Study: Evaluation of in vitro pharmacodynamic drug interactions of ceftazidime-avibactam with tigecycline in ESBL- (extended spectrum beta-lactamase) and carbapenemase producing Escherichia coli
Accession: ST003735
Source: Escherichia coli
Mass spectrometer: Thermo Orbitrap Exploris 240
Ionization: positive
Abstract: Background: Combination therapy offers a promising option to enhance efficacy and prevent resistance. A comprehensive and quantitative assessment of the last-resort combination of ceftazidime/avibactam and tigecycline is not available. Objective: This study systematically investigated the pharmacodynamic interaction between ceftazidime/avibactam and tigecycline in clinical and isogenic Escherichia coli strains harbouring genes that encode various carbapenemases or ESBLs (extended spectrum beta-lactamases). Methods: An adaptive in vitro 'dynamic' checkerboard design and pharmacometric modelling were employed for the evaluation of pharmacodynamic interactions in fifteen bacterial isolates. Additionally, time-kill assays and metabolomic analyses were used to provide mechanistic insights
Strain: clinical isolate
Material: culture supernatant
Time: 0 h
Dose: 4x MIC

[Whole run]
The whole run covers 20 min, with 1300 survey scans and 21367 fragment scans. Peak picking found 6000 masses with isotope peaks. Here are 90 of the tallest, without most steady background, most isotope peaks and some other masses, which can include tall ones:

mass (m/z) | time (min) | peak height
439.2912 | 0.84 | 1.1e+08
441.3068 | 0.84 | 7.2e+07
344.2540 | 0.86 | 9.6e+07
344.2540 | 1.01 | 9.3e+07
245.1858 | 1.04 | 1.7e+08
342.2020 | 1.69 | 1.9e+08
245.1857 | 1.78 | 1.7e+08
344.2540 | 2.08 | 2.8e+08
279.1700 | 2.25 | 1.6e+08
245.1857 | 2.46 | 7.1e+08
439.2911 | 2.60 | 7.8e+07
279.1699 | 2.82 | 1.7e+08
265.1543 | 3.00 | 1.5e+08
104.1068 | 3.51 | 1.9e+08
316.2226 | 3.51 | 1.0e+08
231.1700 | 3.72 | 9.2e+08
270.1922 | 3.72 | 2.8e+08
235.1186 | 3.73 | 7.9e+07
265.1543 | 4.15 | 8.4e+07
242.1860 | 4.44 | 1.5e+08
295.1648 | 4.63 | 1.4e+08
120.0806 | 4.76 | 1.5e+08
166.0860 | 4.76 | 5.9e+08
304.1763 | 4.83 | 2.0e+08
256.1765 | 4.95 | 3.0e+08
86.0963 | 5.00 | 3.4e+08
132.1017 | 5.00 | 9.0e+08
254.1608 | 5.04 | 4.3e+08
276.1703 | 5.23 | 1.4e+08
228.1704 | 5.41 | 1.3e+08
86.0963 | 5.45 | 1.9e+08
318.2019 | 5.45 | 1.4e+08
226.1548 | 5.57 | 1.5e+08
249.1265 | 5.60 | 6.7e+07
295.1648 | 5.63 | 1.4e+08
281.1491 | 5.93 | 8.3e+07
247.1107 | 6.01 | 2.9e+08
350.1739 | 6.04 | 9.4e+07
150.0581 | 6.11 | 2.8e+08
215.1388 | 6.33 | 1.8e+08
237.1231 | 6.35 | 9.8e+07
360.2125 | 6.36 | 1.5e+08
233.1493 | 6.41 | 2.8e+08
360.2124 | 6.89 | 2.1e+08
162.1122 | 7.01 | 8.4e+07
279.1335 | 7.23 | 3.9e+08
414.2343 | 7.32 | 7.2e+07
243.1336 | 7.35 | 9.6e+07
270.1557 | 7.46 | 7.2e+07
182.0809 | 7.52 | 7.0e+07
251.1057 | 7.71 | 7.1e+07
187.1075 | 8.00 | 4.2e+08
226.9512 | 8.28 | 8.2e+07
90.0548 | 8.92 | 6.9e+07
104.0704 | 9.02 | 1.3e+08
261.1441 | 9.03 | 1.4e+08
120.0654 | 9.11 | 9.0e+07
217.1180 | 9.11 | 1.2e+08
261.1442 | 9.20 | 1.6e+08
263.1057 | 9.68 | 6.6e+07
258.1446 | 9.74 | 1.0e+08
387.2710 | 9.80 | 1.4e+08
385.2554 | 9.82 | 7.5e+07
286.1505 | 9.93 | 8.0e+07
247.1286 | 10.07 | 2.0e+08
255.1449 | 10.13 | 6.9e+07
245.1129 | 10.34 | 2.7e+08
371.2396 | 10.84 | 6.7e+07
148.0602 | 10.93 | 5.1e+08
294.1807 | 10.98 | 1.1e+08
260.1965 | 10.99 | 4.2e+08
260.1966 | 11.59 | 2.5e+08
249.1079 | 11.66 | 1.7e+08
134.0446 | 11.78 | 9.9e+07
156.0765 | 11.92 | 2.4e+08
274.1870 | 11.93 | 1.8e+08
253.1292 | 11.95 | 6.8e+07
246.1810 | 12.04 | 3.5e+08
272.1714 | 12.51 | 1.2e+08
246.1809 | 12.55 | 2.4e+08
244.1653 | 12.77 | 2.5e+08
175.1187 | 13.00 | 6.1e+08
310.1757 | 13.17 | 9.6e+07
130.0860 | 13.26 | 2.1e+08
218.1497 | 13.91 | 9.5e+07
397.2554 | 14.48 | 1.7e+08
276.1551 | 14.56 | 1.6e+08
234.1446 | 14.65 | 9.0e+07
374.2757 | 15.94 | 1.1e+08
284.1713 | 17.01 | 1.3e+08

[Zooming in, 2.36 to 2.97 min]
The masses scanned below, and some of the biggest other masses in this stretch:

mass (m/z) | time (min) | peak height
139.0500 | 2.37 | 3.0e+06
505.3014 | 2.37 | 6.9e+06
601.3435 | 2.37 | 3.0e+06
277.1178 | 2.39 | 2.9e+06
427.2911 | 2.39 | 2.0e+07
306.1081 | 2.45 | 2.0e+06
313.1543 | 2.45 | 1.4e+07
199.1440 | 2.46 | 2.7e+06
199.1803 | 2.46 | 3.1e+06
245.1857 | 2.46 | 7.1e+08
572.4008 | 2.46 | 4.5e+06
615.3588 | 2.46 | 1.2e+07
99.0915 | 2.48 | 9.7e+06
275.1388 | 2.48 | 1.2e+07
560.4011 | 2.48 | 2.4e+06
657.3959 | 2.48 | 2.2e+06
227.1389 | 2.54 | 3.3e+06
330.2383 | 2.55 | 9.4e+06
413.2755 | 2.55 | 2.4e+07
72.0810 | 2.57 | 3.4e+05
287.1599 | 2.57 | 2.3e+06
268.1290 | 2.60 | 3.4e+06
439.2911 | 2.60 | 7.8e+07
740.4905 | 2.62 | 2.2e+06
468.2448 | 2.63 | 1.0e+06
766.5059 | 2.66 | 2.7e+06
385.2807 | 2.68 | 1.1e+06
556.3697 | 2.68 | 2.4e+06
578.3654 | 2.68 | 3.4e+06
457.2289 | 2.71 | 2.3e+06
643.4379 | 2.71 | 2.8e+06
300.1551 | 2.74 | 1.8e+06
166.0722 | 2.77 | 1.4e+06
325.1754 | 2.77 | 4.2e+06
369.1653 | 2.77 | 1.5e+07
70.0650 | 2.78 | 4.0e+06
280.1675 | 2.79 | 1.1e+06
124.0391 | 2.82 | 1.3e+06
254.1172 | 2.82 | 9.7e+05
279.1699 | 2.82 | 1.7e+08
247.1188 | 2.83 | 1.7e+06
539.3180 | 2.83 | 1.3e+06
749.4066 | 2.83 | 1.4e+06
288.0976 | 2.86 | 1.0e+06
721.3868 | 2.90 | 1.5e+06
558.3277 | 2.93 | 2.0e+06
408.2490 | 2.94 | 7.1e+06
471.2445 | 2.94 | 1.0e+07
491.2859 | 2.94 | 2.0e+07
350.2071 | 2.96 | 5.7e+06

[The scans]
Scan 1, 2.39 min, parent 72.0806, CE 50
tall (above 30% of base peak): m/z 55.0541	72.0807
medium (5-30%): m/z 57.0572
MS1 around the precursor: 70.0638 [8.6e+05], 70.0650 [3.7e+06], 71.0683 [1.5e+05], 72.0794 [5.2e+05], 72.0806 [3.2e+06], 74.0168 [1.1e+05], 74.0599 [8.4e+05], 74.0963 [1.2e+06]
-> The ion is C4H10N+. May be an in-source fragment.
Peak formulas, by exact mass: m/z 72.0807 precursor | m/z 55.0541 C4H7+ loss of NH3

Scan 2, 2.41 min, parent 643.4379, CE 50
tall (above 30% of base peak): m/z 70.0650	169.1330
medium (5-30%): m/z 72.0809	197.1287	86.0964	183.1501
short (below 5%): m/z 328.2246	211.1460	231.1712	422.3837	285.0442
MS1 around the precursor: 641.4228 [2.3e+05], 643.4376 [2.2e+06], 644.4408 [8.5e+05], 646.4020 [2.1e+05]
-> Tentative composition C31H59N6O8+.
Peak formulas, by exact mass: m/z 197.1287 C10H17N2O2+ | m/z 169.1330 C9H17N2O+ | m/z 86.0964 C5H12N+ | m/z 72.0809 C4H10N+ | m/z 70.0650 C4H8N+

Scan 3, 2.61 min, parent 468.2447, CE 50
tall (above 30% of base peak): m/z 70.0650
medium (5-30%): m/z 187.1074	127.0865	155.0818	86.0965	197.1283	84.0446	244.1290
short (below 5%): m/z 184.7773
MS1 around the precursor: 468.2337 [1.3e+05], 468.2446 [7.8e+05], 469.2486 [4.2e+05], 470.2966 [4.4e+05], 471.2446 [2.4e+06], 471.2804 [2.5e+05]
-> Fragments with one fitting formula: 155.0818 C7H11N2O2+, 127.0865 C6H11N2O+, 86.0965 C5H12N+, 84.0446 C4H6NO+, 70.0650 C4H8N+. No confident formula. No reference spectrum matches.

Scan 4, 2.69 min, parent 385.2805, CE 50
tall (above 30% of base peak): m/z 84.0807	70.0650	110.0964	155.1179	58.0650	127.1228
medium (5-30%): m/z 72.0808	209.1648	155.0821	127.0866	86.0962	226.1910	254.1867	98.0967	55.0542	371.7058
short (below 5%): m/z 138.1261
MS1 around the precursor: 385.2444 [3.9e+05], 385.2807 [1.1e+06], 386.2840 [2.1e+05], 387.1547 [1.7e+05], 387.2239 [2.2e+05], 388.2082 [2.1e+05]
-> Tentative composition C19H37N4O4+.
Peak formulas, by exact mass: m/z 254.1867 C13H24N3O2+ | m/z 226.1910 C12H24N3O+ | m/z 209.1648 C12H21N2O+ | m/z 155.1179 C8H15N2O+ | m/z 155.0821 C7H11N2O2+ | m/z 127.1228 C7H15N2+ | m/z 127.0866 C6H11N2O+ | m/z 110.0964 C7H12N+ | m/z 98.0967 C6H12N+ | m/z 86.0962 C5H12N+ | m/z 84.0807 C5H10N+ | m/z 72.0808 C4H10N+ | m/z 70.0650 C4H8N+ | m/z 58.0650 C3H8N+ | m/z 55.0542 C4H7+

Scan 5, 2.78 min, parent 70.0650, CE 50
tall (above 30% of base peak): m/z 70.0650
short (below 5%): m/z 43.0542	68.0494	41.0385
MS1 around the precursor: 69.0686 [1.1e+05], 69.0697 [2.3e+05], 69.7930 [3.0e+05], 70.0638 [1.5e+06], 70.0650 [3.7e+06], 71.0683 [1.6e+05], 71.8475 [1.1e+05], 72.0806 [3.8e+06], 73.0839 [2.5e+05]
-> The ion is C4H8N+. May be an in-source fragment.
Peak formulas, by exact mass: m/z 70.0650 precursor | m/z 43.0542 C3H7+ loss of HCN | m/z 41.0385 C3H5+ loss of CH3N

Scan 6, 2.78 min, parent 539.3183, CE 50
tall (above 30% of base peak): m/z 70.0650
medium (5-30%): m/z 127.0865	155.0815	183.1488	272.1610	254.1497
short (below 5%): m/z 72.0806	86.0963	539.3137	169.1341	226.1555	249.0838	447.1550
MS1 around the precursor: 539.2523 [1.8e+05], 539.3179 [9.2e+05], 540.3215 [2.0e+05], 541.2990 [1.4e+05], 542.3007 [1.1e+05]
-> Tentatively CCC(C)C(NC(=O)C1CCCN1C(=O)CN)C(=O)NCC(=O)N1CCCC1C(=O)NC(C(=O)O)C(C)C or a related isomer (C25H42N6O7, [M+H]+). Class: Polypeptides.
Peak formulas, by exact mass: m/z 539.3137 precursor | m/z 272.1610 C12H22N3O4+ | m/z 254.1497 C12H20N3O3+ | m/z 183.1488 C10H19N2O+ | m/z 155.0815 C7H11N2O2+ | m/z 127.0865 C6H11N2O+ | m/z 86.0963 C5H12N+ | m/z 72.0806 C4H10N+ | m/z 70.0650 C4H8N+
Candidates for C25H42N6O7 [M+H]+, with the chance of each: CCC(C)C(NC(=O)C1CCCN1C(=O)CN)C(=O)NCC(=O)N1CCCC1C(=O)NC(C(=O)O)C(C)C: 17% | CC(C)CC(NC(=O)C1CCCN1C(=O)CN)C(=O)NCC(=O)N1CCCC1C(=O)NC(C(=O)O)C(C)C (in silico): 5% | none of these: 78%

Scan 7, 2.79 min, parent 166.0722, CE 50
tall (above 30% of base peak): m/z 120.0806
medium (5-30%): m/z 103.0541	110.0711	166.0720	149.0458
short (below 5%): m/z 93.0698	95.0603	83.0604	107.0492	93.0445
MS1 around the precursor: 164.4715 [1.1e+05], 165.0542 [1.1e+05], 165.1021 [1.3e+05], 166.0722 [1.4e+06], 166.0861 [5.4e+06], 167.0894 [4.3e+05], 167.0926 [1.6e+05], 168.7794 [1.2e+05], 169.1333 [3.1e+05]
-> Tentative composition C6H8N5O+. Some main peaks are unassigned, so the spectrum may be mixed. The spectrum may be mixed.

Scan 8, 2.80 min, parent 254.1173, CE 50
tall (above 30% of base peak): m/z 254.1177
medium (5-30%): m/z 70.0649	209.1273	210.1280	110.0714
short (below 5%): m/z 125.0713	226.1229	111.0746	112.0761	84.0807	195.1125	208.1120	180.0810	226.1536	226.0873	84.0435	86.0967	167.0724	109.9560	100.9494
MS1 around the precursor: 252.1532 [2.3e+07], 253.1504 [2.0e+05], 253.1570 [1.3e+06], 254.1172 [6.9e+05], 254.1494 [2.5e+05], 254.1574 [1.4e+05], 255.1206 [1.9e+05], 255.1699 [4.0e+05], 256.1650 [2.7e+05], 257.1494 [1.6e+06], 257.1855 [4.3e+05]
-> Losses from the precursor: CO to 226.1229, CO2 to 210.1280, CH2O2 to 208.1120. Fragments with one fitting formula: 112.0761 C6H10NO+, 110.0714 C5H8N3+, 86.0967 C5H12N+, 84.0807 C5H10N+, 70.0649 C4H8N+. No confident formula. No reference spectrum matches.

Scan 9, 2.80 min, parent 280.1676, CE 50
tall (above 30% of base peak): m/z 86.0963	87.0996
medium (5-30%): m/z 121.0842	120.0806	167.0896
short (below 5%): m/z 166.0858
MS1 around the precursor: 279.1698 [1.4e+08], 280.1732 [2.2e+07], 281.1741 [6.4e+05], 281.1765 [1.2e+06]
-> Tentative composition C11H26N3O3S+. Another ion of the same compound would help confirm this. The spectrum may be mixed.
Peak formulas, by exact mass: m/z 167.0896 C10H15S+ | m/z 120.0806 C8H10N+ | m/z 86.0963 C5H12N+

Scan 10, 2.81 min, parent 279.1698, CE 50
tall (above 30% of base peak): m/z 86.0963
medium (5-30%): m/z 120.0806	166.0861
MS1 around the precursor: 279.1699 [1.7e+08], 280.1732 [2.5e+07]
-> Tentatively H-Leu-Phe-OH, CC(C)CC(N)C(=O)NC(Cc1ccccc1)C(=O)O or a related isomer (C15H22N2O3, [M+H]+). Class: Carboxylic acids and derivatives.
Peak formulas, by exact mass: m/z 166.0861 C9H12NO2+ | m/z 120.0806 C8H10N+ | m/z 86.0963 C5H12N+

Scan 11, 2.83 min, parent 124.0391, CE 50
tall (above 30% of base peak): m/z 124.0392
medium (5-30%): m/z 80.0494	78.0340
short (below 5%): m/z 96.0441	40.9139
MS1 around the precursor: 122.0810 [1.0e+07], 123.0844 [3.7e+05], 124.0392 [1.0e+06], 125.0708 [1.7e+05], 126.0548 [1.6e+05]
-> Likely nicotinic acid, O=C(O)c1cccnc1 (C6H5NO2, [M+H]+). Class: Pyridines and derivatives.
Peak formulas, by exact mass: m/z 124.0392 precursor | m/z 96.0441 C5H6NO+ loss of CO | m/z 80.0494 C5H6N+ loss of CO2 | m/z 78.0340 C5H4N+ loss of CH2O2
Candidates for C6H5NO2 [M+H]+, with the chance of each: nicotinic acid, O=C(O)c1cccnc1: 80% | none of these: 20%

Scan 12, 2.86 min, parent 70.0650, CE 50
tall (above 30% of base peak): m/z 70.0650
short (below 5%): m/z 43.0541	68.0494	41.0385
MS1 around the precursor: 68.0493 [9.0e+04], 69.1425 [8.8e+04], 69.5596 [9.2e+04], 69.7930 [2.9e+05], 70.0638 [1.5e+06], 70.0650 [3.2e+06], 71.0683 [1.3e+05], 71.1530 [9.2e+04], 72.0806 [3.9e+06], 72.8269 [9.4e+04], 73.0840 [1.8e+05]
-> The ion is C4H8N+. May be an in-source fragment.
Peak formulas, by exact mass: m/z 70.0650 precursor | m/z 43.0541 C3H7+ loss of HCN | m/z 41.0385 C3H5+ loss of CH3N

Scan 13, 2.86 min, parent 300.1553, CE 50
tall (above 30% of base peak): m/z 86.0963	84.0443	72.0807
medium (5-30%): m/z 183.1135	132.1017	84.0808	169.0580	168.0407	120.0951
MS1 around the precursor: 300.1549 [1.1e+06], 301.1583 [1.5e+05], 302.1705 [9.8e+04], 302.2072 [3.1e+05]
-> C13H22N3O5+; most likely C13H21N3O5 as [M+H]+. No structure assigned.
Peak formulas, by exact mass: m/z 183.1135 C9H15N2O2+ | m/z 168.0407 C6H6N3O3+ | m/z 132.1017 C6H14NO2+ | m/z 86.0963 C5H12N+ | m/z 84.0808 C5H10N+ | m/z 84.0443 C4H6NO+ | m/z 72.0807 C4H10N+

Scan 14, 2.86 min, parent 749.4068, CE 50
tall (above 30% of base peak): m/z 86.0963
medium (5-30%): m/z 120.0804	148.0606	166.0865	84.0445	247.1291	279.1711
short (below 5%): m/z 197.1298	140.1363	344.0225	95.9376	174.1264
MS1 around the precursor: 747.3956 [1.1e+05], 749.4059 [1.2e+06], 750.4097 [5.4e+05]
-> Tentative composition C36H57N6O11+.
Peak formulas, by exact mass: m/z 279.1711 C15H23N2O3+ | m/z 166.0865 C9H12NO2+ | m/z 148.0606 C5H10NO4+ | m/z 120.0804 C8H10N+ | m/z 86.0963 C5H12N+ | m/z 84.0445 C4H6NO+

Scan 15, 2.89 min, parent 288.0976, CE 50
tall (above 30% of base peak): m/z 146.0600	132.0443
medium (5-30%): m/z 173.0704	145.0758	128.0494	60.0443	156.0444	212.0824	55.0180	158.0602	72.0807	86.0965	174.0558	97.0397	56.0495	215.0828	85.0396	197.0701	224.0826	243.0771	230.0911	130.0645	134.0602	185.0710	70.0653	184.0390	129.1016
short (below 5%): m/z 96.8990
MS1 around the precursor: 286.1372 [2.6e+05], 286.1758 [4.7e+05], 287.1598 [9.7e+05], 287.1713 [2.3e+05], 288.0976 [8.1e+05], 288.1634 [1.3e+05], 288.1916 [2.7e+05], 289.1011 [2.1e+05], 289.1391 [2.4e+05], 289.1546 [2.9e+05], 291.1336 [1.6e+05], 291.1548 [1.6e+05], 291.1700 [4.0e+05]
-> C14H14N3O4+; most likely C14H13N3O4 as [M+H]+. No structure assigned.
Peak formulas, by exact mass: m/z 243.0771 C13H11N2O3+ loss of CH3NO | m/z 224.0826 C13H10N3O+ loss of CH2O2 + H2O | m/z 212.0824 C12H10N3O+ loss of C2H4O3 | m/z 197.0701 C12H9N2O+ loss of C2H5NO3 | m/z 185.0710 C11H9N2O+ | m/z 184.0390 C11H6NO2+ | m/z 173.0704 C10H9N2O+ | m/z 158.0602 C10H8NO+ | m/z 156.0444 C10H6NO+ | m/z 146.0600 C9H8NO+ | m/z 145.0758 C9H9N2+ | m/z 134.0602 C8H8NO+ | m/z 132.0443 C8H6NO+ | m/z 130.0645 C9H8N+ | m/z 128.0494 C9H6N+ | m/z 97.0397 C4H5N2O+ | m/z 85.0396 C3H5N2O+ | m/z 70.0653 C4H8N+ | m/z 60.0443 C2H6NO+ | m/z 56.0495 C3H6N+ | m/z 55.0180 C3H3O+

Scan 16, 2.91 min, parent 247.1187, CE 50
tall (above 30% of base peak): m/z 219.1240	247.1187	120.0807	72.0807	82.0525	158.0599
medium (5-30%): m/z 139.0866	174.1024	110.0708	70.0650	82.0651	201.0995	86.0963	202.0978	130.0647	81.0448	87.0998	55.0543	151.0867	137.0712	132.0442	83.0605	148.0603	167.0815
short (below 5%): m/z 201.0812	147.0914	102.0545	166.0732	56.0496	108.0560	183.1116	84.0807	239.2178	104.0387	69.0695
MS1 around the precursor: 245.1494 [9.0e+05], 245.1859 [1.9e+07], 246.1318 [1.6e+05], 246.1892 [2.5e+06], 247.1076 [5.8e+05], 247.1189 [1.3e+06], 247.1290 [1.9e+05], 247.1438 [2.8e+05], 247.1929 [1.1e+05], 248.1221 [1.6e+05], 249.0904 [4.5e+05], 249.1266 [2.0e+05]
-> Tentative composition C12H15N4O2+.
Peak formulas, by exact mass: m/z 247.1187 precursor | m/z 219.1240 C11H15N4O+ loss of CO | m/z 202.0978 C11H12N3O+ loss of CH3NO | m/z 174.1024 C10H12N3+ loss of C2H3NO2 | m/z 167.0815 C8H11N2O2+ loss of C4H4N2 | m/z 158.0599 C10H8NO+ loss of C2H7N3O | m/z 151.0867 C8H11N2O+ loss of C4H4N2O | m/z 147.0914 C9H11N2+ | m/z 139.0866 C7H11N2O+ | m/z 137.0712 C7H9N2O+ | m/z 132.0442 C8H6NO+ | m/z 130.0647 C9H8N+ | m/z 120.0807 C8H10N+ | m/z 110.0708 C5H8N3+ | m/z 102.0545 C4H8NO2+ | m/z 83.0605 C4H7N2+ | m/z 82.0651 C5H8N+ | m/z 81.0448 C4H5N2+ | m/z 72.0807 C4H10N+ | m/z 70.0650 C4H8N+ | m/z 56.0496 C3H6N+ | m/z 55.0543 C4H7+
Candidates for C12H14N4O2 [M+H]+, with the chance of each: O=C1NC(Cc2cnc[nH]2)C(=O)N2C=CCCC12 (in silico): 8% | CC(C)C=c1[nH]c(=O)c(=Cc2c[nH]cn2)nc1O: 3% | none of these: 89%

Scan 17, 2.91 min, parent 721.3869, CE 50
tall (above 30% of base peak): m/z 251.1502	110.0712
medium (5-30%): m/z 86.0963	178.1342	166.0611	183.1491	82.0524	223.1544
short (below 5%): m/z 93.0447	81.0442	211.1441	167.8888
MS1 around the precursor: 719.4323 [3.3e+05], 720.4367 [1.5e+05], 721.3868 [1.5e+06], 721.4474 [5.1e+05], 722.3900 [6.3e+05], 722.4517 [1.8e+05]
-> Tentative composition C36H54N6NaO8+. Another ion of the same compound would help confirm this.
Peak formulas, by exact mass: m/z 251.1502 C12H19N4O2+ | m/z 183.1491 C10H19N2O+ | m/z 178.1342 C10H16N3+ | m/z 166.0611 C7H8N3O2+ | m/z 110.0712 C5H8N3+ | m/z 93.0447 C5H5N2+ | m/z 86.0963 C5H12N+

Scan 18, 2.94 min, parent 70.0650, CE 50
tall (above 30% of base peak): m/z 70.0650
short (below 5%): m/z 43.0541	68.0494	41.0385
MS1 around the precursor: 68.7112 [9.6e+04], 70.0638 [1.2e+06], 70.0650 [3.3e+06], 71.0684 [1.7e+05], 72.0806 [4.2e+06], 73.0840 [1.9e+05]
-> The ion is C4H8N+. May be an in-source fragment.
Peak formulas, by exact mass: m/z 70.0650 precursor | m/z 43.0541 C3H7+ loss of HCN | m/z 41.0385 C3H5+ loss of CH3N

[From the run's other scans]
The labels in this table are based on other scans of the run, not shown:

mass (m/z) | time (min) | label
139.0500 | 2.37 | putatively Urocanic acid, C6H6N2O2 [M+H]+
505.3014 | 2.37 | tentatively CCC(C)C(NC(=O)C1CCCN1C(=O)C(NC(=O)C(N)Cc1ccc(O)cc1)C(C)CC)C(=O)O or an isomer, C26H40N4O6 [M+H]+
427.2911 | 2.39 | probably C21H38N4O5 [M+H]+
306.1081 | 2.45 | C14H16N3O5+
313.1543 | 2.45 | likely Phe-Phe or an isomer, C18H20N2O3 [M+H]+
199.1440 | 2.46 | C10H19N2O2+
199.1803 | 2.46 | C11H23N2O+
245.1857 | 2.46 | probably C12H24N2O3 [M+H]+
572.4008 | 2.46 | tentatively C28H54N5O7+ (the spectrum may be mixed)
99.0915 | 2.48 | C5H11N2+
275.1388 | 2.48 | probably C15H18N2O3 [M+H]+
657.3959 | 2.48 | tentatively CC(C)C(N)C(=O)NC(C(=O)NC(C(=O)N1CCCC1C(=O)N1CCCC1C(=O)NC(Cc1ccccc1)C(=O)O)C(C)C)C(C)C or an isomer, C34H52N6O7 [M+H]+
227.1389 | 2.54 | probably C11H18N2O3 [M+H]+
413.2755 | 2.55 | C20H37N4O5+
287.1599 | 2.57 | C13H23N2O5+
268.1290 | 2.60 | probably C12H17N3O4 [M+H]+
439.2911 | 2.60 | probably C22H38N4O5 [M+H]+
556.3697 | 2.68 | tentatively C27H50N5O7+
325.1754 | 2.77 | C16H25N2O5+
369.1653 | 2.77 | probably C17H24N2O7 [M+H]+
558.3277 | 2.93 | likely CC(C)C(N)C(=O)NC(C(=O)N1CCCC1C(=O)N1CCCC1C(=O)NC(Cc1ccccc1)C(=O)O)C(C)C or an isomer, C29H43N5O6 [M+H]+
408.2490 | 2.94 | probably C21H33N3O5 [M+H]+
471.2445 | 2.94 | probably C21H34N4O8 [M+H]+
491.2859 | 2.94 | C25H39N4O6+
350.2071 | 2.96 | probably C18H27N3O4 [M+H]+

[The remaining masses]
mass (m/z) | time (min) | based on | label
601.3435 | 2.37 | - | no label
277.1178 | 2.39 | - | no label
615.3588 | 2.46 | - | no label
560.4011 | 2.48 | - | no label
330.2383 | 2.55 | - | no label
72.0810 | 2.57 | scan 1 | C4H10N+
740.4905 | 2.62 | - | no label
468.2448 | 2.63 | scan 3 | no label
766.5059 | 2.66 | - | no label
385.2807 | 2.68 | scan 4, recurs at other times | tentatively C19H37N4O4+ (perhaps background, or a peak's tail)
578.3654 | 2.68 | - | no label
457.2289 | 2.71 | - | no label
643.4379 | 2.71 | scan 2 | tentatively C31H59N6O8+
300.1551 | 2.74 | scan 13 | probably C13H21N3O5 [M+H]+
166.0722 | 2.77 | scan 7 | tentatively C6H8N5O+ (the spectrum may be mixed)
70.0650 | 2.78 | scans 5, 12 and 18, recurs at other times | C4H8N+ (perhaps background, or a peak's tail)
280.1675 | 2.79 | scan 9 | tentatively C11H26N3O3S+ (the spectrum may be mixed)
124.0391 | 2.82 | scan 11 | likely nicotinic acid, C6H5NO2 [M+H]+
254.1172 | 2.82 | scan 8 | no label
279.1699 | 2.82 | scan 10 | tentatively H-Leu-Phe-OH or an isomer, C15H22N2O3 [M+H]+
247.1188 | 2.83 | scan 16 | tentatively C12H15N4O2+
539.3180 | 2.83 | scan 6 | tentatively CCC(C)C(NC(=O)C1CCCN1C(=O)CN)C(=O)NCC(=O)N1CCCC1C(=O)NC(C(=O)O)C(C)C or an isomer, C25H42N6O7 [M+H]+
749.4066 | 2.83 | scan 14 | tentatively C36H57N6O11+
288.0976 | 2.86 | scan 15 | probably C14H13N3O4 [M+H]+
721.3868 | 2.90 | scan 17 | tentatively C36H54N6NaO8+